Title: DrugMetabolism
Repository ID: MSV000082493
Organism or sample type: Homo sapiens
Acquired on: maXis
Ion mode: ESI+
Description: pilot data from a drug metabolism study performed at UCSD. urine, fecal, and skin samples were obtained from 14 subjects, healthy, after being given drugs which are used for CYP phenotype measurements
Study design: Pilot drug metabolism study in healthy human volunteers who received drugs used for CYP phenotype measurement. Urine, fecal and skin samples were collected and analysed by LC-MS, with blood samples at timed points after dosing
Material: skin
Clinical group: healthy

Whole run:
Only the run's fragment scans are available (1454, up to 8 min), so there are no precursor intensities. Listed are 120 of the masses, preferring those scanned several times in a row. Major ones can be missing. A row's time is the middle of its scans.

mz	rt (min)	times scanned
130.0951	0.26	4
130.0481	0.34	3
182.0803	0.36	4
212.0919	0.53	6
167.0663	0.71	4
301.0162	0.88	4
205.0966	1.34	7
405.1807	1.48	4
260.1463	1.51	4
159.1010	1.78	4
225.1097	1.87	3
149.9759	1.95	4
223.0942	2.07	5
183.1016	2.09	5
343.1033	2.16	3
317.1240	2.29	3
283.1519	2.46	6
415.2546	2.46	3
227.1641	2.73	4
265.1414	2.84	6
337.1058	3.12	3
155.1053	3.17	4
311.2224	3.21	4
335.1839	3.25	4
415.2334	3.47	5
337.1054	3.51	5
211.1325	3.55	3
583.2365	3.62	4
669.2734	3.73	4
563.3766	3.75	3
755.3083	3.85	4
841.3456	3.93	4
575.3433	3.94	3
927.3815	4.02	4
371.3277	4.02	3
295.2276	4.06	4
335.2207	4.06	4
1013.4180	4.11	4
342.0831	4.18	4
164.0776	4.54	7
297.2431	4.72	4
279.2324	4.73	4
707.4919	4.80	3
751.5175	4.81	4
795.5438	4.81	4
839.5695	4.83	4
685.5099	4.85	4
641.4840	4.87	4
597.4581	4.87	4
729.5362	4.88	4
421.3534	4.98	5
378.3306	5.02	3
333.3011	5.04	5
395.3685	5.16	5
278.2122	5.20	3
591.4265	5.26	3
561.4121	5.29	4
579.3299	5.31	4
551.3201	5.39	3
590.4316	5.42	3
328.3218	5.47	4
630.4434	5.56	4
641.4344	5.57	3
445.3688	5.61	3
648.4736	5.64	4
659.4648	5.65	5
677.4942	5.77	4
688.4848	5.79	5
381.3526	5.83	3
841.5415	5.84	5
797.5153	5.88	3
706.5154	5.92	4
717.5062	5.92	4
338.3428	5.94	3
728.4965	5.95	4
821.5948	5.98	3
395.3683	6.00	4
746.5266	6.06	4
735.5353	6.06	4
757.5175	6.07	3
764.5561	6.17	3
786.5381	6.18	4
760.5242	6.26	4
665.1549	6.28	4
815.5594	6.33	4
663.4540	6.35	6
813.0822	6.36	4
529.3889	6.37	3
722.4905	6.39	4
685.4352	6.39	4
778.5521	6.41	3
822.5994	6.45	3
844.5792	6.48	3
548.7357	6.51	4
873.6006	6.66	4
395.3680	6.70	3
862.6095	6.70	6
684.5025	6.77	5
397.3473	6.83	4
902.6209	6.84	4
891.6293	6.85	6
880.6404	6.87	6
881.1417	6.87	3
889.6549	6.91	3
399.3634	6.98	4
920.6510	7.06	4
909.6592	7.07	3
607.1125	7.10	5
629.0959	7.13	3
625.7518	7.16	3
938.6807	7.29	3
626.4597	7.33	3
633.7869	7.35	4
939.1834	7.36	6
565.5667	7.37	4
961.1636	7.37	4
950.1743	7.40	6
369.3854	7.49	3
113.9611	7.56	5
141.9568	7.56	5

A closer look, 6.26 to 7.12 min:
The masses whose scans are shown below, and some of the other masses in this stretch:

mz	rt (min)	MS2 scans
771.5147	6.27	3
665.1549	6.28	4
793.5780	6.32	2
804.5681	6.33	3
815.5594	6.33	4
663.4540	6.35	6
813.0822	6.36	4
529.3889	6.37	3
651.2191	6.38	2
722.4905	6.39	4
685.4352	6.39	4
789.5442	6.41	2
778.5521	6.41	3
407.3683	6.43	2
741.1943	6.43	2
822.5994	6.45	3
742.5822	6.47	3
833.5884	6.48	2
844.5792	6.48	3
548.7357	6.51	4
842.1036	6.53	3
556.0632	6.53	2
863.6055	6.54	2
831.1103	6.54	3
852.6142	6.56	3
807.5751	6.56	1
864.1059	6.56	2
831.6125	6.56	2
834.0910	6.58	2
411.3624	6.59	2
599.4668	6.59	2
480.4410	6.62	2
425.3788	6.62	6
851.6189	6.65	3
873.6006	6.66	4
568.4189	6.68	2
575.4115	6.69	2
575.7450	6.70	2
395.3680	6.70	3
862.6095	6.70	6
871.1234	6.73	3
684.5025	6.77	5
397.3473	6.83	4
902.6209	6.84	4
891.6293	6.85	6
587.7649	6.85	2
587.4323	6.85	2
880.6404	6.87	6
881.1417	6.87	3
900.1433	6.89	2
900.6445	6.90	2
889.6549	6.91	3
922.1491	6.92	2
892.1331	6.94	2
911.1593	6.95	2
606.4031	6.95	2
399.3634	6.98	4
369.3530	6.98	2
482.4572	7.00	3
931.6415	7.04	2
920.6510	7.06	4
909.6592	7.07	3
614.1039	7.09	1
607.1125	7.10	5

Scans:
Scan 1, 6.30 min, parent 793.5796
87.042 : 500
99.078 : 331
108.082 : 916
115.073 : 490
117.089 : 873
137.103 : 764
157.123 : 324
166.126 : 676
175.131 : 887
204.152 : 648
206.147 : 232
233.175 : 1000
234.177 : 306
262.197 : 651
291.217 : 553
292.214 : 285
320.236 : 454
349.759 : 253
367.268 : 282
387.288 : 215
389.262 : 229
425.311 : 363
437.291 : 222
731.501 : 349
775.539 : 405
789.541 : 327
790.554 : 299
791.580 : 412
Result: Ion formula probably C44H83NaO8P+. Another ion of the same compound would help confirm this.

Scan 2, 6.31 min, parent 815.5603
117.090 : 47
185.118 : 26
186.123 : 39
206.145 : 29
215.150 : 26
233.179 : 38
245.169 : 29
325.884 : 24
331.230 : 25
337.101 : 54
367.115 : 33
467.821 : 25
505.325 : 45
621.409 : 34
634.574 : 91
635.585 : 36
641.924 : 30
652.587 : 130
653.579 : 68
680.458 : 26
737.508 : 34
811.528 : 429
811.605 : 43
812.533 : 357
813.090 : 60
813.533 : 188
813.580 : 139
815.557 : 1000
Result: Ion formula probably C46H81NaO8P+. Another ion of the same compound would help confirm this.

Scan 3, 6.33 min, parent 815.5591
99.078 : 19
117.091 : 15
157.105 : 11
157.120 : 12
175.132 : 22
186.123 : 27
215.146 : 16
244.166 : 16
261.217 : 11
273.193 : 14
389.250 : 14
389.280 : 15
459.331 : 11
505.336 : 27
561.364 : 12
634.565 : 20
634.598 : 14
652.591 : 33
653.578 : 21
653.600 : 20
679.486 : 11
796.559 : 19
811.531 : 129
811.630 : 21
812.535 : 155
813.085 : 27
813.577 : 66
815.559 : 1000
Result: Ion formula probably C46H81NaO8P+. Another ion of the same compound would help confirm this.

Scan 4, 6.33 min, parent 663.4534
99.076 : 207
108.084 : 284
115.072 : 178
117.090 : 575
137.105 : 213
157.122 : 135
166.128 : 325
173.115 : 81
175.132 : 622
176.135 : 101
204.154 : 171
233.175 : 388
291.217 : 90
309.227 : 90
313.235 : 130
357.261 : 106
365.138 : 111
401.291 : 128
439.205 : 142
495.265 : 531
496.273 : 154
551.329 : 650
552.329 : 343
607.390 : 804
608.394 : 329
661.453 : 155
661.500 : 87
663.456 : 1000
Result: Composition C42H64O4P+; not identified further. This scan alone may not settle the call.

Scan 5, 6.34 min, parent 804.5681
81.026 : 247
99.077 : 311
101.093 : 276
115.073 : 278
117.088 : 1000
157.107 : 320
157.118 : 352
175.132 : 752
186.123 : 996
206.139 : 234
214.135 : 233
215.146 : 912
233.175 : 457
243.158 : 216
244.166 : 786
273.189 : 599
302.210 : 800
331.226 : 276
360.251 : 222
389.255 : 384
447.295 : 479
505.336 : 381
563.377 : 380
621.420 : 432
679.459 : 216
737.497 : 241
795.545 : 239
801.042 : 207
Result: Ion formula probably C45H79N3O7P+. Another ion of the same compound would help confirm this. Confidence 0.52.
Annotated peaks: 737.497: C44H70N2O5P+; 621.420: C36H62O6P+; 505.336: C25H50N2O6P+; 447.295: C22H44N2O5P+; 302.210: C19H28NO2+; 244.166: C11H22N3O3+; 243.158: C13H23O4+; 186.123: C8H16N3O2+; 175.132: C9H19O3+

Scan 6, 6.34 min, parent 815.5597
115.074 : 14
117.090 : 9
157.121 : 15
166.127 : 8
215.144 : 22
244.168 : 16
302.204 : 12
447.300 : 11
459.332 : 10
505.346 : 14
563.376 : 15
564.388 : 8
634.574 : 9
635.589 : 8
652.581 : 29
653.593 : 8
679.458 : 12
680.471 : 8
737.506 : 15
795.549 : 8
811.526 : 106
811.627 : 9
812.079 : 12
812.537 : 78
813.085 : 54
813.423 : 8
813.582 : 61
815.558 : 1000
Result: Ion formula probably C46H81NaO8P+. Another ion of the same compound would help confirm this.

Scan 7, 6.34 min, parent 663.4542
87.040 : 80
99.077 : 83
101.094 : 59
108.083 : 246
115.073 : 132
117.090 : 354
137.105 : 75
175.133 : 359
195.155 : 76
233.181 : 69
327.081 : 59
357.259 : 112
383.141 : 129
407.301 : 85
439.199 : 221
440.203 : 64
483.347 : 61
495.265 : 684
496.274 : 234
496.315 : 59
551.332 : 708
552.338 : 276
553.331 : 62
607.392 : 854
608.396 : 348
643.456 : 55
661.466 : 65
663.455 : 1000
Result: Tentatively Tris(2,4-di-tert-butylphenyl)phosphate, CC(C)(C)c1ccc(OP(=O)(Oc2ccc(C(C)(C)C)cc2C(C)(C)C)Oc2ccc(C(C)(C)C)cc2C(C)(C)C)c(C(C)(C)C)c1 (C42H63O4P, [M+H]+). Confidence 0.60. Class: Organic phosphoric acids and derivatives.
Annotated peaks: 663.455: C42H64O4P+ (precursor); 607.392: C38H56O4P+ (loss of C4H8); 495.265: C30H40O4P+; 439.199: C26H32O4P+; 383.141: C22H24O4P+; 357.259: C27H33+
Structure candidates for C42H63O4P [M+H]+, most likely first: Tris(2,4-di-tert-butylphenyl)phosphate, CC(C)(C)c1ccc(OP(=O)(Oc2ccc(C(C)(C)C)cc2C(C)(C)C)Oc2ccc(C(C)(C)C)cc2C(C)(C)C)c(C(C)(C)C)c1: 0.60; tris(2,6-ditert-butylphenyl) phosphate, CC(C)(C)c1cccc(C(C)(C)C)c1OP(=O)(Oc1c(C(C)(C)C)cccc1C(C)(C)C)Oc1c(C(C)(C)C)cccc1C(C)(C)C: 0.06; none of these: 0.34

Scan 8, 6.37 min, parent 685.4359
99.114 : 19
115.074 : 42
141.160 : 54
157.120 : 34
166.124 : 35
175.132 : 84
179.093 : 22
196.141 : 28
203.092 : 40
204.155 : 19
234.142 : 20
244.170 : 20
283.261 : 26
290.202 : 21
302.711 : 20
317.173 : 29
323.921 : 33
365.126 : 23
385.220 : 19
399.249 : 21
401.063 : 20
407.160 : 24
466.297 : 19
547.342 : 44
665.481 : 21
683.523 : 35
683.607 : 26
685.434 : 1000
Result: Appears at about the same time as scan 7, and together they fit one molecule, C42H63O4P, as [M+H]+ there and [M+Na]+ here. That would make the ion C42H63NaO4P+.

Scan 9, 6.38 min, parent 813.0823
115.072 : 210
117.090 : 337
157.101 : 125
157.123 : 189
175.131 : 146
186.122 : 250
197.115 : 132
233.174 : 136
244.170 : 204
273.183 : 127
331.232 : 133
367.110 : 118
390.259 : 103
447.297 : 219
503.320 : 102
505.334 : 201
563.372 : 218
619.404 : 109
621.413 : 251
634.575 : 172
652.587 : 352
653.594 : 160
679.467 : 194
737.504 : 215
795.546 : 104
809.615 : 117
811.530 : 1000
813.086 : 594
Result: Fragments with one fitting formula: 157.123 C9H17O2+, 157.101 C12H13+.

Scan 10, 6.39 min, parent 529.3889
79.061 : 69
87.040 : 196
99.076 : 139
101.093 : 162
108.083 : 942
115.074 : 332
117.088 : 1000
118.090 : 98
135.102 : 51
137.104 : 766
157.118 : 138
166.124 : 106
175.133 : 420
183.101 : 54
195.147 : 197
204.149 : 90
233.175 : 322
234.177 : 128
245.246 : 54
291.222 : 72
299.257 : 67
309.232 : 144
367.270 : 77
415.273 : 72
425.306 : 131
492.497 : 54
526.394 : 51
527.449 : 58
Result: Ion formula probably C33H53O5+. Another ion of the same compound would help confirm this. Much of the strong signal is not assigned to this ion.

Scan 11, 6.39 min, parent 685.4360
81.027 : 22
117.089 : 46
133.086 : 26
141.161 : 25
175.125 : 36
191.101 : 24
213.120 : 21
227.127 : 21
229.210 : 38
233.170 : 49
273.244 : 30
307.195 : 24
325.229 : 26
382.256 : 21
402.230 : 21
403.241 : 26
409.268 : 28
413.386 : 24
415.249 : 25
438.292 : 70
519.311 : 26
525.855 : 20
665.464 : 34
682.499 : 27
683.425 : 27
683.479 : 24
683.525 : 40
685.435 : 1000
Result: Appears at about the same time as scan 7, and together they fit one molecule, C42H63O4P, as [M+H]+ there and [M+Na]+ here. That would make the ion C42H63NaO4P+.

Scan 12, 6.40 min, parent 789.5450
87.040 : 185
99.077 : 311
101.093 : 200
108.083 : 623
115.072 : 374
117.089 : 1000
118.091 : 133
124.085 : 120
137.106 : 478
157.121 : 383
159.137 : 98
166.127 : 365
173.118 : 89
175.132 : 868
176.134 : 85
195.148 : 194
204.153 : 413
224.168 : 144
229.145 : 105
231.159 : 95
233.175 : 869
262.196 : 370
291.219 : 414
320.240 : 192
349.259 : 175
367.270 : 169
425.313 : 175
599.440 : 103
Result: Ion formula probably C46H78O8P+. Another ion of the same compound would help confirm this. Much of the strong signal is not assigned to this ion.

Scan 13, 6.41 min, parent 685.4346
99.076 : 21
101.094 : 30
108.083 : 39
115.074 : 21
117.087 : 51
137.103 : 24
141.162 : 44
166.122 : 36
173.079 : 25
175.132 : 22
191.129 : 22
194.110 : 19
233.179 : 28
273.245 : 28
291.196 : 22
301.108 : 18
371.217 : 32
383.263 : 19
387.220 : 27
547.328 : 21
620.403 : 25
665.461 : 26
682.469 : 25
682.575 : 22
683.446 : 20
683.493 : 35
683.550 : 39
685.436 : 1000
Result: Comes out with scan 7, and the two masses fit one molecule, C42H63O4P, as [M+H]+ there and [M+Na]+ here. The ion is then C42H63NaO4P+.

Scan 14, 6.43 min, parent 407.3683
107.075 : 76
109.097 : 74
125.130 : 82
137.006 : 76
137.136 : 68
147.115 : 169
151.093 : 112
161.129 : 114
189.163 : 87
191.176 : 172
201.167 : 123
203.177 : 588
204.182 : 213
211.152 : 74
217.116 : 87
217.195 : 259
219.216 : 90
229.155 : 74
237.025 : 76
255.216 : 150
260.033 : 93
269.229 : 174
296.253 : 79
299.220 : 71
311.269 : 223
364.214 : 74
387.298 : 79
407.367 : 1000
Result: Ion formula probably C30H47+. This scan alone may not settle the call.

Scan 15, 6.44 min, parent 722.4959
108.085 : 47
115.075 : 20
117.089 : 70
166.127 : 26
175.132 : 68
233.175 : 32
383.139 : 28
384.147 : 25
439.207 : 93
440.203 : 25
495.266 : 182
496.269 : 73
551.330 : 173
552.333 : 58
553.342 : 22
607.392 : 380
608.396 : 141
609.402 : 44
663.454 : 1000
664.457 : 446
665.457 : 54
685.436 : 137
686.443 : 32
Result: Candidate ion formulas, none certain: C37H73NO10P+, score 0.25.

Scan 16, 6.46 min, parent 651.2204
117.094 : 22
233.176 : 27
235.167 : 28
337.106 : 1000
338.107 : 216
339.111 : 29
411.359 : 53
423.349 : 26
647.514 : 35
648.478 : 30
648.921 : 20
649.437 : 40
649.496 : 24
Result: Ion formula probably C36H36NaO10+. Confidence 0.82.

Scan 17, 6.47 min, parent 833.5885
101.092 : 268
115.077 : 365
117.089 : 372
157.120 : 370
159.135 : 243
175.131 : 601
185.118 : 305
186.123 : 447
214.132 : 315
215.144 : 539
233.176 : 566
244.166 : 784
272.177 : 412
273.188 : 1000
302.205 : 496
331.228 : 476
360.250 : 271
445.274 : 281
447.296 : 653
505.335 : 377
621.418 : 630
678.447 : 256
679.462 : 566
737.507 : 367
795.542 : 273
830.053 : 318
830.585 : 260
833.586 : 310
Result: Ion formula probably C48H83NO8P+. What was isolated is the M+1 isotope of that ion. Confidence 0.60.

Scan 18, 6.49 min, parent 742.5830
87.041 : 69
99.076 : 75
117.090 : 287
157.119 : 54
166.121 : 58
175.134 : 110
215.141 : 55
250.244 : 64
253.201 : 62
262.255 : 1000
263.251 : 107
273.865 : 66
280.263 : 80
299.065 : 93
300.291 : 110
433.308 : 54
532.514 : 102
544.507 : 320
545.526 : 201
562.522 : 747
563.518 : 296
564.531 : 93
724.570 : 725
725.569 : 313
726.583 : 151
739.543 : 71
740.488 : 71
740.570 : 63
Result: Composition C42H80NO9+; not identified further. Confidence 0.99. Class: Sphingolipids.
Annotated peaks: 724.570: C42H78NO8+ (loss of H2O); 564.531: C36H70NO3+; 563.518: C40H67O+; 562.522: C36H68NO3+; 545.526: C37H69O2+; 544.507: C36H66NO2+; 300.291: C18H38NO2+; 280.263: C18H34NO+; 215.141: C15H19O+; 175.134: C9H19O3+; 166.121: C10H16NO+; 117.090: C6H13O2+

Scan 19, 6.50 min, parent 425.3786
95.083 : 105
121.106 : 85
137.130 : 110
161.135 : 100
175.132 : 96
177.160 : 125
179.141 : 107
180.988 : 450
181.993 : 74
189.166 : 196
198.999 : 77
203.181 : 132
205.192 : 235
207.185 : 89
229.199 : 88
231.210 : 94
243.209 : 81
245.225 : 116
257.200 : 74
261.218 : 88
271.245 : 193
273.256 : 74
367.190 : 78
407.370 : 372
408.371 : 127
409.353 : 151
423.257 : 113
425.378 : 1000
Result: Ion formula probably C30H49O+.

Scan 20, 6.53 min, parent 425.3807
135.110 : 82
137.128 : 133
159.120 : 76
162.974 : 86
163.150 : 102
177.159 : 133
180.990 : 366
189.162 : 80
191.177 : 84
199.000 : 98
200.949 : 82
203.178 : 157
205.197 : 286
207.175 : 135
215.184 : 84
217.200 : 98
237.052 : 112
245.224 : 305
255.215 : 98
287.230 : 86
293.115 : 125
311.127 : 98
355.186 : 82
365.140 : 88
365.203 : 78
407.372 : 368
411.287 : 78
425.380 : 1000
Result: Composition C30H49O+; not identified further. This scan alone may not settle the call.

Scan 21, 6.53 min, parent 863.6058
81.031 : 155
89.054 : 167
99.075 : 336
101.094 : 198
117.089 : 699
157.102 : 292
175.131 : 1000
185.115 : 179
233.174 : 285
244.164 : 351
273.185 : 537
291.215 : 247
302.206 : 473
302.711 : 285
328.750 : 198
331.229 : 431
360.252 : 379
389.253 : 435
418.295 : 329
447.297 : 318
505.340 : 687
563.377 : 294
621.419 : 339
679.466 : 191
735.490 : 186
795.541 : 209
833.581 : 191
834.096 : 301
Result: Ion formula probably C44H88NaO14+. Another ion of the same compound would help confirm this. Confidence 0.51.
Annotated peaks: 795.541: C39H80NaO14+ (loss of C5H8); 735.490: C36H72NaO13+; 679.466: C35H67O12+; 505.340: C26H49O9+; 291.215: C15H31O5+; 273.185: C18H25O2+; 233.174: C12H25O4+; 175.131: C9H19O3+; 117.089: C6H13O2+; 101.094: C6H13O+; 81.031: C3H6NaO+

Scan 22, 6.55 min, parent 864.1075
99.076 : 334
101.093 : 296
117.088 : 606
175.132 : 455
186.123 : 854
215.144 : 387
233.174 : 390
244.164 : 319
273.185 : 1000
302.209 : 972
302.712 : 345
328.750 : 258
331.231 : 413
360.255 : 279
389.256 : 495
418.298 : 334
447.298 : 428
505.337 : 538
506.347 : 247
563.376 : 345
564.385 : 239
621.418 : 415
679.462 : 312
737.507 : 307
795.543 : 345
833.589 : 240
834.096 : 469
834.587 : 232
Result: Precursor loses CH2O to 834.096.

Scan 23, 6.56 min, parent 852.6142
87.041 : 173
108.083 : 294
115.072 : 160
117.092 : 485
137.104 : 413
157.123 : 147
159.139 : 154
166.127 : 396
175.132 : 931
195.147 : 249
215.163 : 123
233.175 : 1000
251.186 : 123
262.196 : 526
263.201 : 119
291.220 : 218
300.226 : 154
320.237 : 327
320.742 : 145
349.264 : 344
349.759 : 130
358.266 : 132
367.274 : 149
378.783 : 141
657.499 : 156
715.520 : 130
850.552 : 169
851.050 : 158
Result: Fragments with one fitting formula: 159.139 C9H19O2+, 157.123 C9H17O2+.

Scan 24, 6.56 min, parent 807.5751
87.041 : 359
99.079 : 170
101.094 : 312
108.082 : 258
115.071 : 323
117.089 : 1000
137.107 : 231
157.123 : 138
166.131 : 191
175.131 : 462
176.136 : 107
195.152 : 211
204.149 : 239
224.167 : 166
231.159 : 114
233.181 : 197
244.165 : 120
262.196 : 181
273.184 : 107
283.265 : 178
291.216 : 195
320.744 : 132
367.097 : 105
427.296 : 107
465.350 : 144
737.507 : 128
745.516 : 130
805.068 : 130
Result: Ion formula probably C46H81NO8P+. What was isolated is the M+1 isotope of that ion. Confidence 0.50.

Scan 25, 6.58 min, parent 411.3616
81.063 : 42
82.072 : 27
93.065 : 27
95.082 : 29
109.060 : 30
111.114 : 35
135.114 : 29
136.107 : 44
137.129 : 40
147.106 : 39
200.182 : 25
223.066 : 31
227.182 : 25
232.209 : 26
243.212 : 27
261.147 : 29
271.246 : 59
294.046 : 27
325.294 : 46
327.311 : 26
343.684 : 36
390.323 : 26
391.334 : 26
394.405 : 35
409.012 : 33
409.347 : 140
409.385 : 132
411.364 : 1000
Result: Ion formula probably C29H47O+. This scan alone may not settle the call.

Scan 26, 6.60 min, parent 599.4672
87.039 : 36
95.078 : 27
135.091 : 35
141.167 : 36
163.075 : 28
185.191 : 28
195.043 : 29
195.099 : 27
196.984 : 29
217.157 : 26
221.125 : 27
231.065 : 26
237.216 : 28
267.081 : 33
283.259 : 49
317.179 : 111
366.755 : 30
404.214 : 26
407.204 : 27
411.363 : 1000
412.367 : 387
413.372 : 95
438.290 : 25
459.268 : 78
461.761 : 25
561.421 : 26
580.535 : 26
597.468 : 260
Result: Ion formula probably C38H63O5+. This scan alone may not settle the call. Confidence 0.72.
Annotated peaks: 411.363: C29H47O+; 283.259: C18H35O2+
Structure candidates for C38H62O5 [M+H]+, most likely first: CCC(CCC(C)C1CCC2C3C(=O)C=C4CC(OC(=O)CCCCCCCC(=O)O)CCC4(C)C3CCC12C)C(C)C (in silico): 0.10; none of these: 0.90

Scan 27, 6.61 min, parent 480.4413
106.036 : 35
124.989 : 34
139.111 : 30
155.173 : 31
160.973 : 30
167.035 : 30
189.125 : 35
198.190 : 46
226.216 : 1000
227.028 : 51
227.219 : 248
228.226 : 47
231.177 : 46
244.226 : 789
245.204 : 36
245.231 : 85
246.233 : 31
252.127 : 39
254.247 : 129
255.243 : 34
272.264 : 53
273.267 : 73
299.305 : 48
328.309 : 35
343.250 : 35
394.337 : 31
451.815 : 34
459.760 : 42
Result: Ion formula probably C30H58NO3+. This scan alone may not settle the call. Confidence 0.80.
Annotated peaks: 254.247: C16H32NO+; 244.226: C14H30NO2+; 226.216: C14H28NO+

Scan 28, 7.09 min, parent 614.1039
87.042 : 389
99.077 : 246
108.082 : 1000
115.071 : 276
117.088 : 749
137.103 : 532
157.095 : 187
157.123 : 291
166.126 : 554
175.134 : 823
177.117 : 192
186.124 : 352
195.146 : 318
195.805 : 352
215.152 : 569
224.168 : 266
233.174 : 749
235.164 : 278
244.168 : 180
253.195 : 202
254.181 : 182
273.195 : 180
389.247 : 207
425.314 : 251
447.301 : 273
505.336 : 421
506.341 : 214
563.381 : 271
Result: Fragments with one fitting formula: 157.123 C9H17O2+, 108.082 C7H10N+, 87.042 C4H7O2+.

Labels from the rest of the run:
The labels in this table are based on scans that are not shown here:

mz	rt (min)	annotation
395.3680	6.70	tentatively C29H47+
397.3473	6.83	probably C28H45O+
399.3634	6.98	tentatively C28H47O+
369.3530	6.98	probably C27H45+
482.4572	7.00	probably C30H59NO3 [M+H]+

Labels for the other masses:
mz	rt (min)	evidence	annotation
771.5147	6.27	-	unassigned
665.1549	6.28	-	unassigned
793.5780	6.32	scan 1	tentatively C44H83NaO8P+
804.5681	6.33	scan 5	tentatively C45H79N3O7P+
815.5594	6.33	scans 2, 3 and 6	tentatively C46H81NaO8P+
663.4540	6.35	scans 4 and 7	tentatively Tris(2,4-di-tert-butylphenyl)phosphate, C42H63O4P [M+H]+, usually a lab contaminant
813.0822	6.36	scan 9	unassigned
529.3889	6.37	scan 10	tentatively C33H53O5+ (the spectrum may be mixed)
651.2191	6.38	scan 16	tentatively C36H36NaO10+
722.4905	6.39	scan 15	unassigned
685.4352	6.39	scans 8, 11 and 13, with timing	probably [M+Na]+ of the molecule that gives 663.4540 (tentatively Tris(2,4-di-tert-butylphenyl)phosphate), usually a lab contaminant
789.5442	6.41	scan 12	tentatively C46H78O8P+ (the spectrum may be mixed)
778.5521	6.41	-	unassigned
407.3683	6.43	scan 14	tentatively C30H47+
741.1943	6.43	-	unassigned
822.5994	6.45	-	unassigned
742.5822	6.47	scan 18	C42H80NO9+
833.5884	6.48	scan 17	perhaps an isotope peak of C48H83NO8P+
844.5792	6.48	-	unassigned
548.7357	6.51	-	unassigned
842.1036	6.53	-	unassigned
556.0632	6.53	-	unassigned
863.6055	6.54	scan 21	tentatively C44H88NaO14+
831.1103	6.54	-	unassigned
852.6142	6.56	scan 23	unassigned
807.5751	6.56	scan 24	perhaps an isotope peak of C46H81NO8P+
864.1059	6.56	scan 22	unassigned
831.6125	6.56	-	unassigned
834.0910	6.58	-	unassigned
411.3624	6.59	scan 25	tentatively C29H47O+
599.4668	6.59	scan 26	tentatively C38H63O5+
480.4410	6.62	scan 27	tentatively C30H58NO3+
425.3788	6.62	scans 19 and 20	tentatively C30H49O+
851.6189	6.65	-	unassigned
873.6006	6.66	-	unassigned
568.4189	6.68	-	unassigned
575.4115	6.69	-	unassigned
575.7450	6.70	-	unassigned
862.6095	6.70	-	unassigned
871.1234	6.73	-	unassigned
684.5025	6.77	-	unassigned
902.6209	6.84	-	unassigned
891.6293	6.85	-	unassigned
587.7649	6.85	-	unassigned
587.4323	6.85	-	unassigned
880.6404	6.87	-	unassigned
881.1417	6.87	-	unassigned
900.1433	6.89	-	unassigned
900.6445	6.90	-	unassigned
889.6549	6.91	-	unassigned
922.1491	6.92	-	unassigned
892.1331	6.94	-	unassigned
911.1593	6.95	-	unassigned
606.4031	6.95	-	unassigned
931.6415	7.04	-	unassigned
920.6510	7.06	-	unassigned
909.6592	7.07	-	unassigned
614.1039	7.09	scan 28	unassigned
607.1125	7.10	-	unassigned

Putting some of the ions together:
- At 6.35 min, 2 masses probably come from one molecule, tentatively Tris(2,4-di-tert-butylphenyl)phosphate (C42H63O4P), usually a lab contaminant: 663.4540 [M+H]+ and 685.4352 [M+Na]+.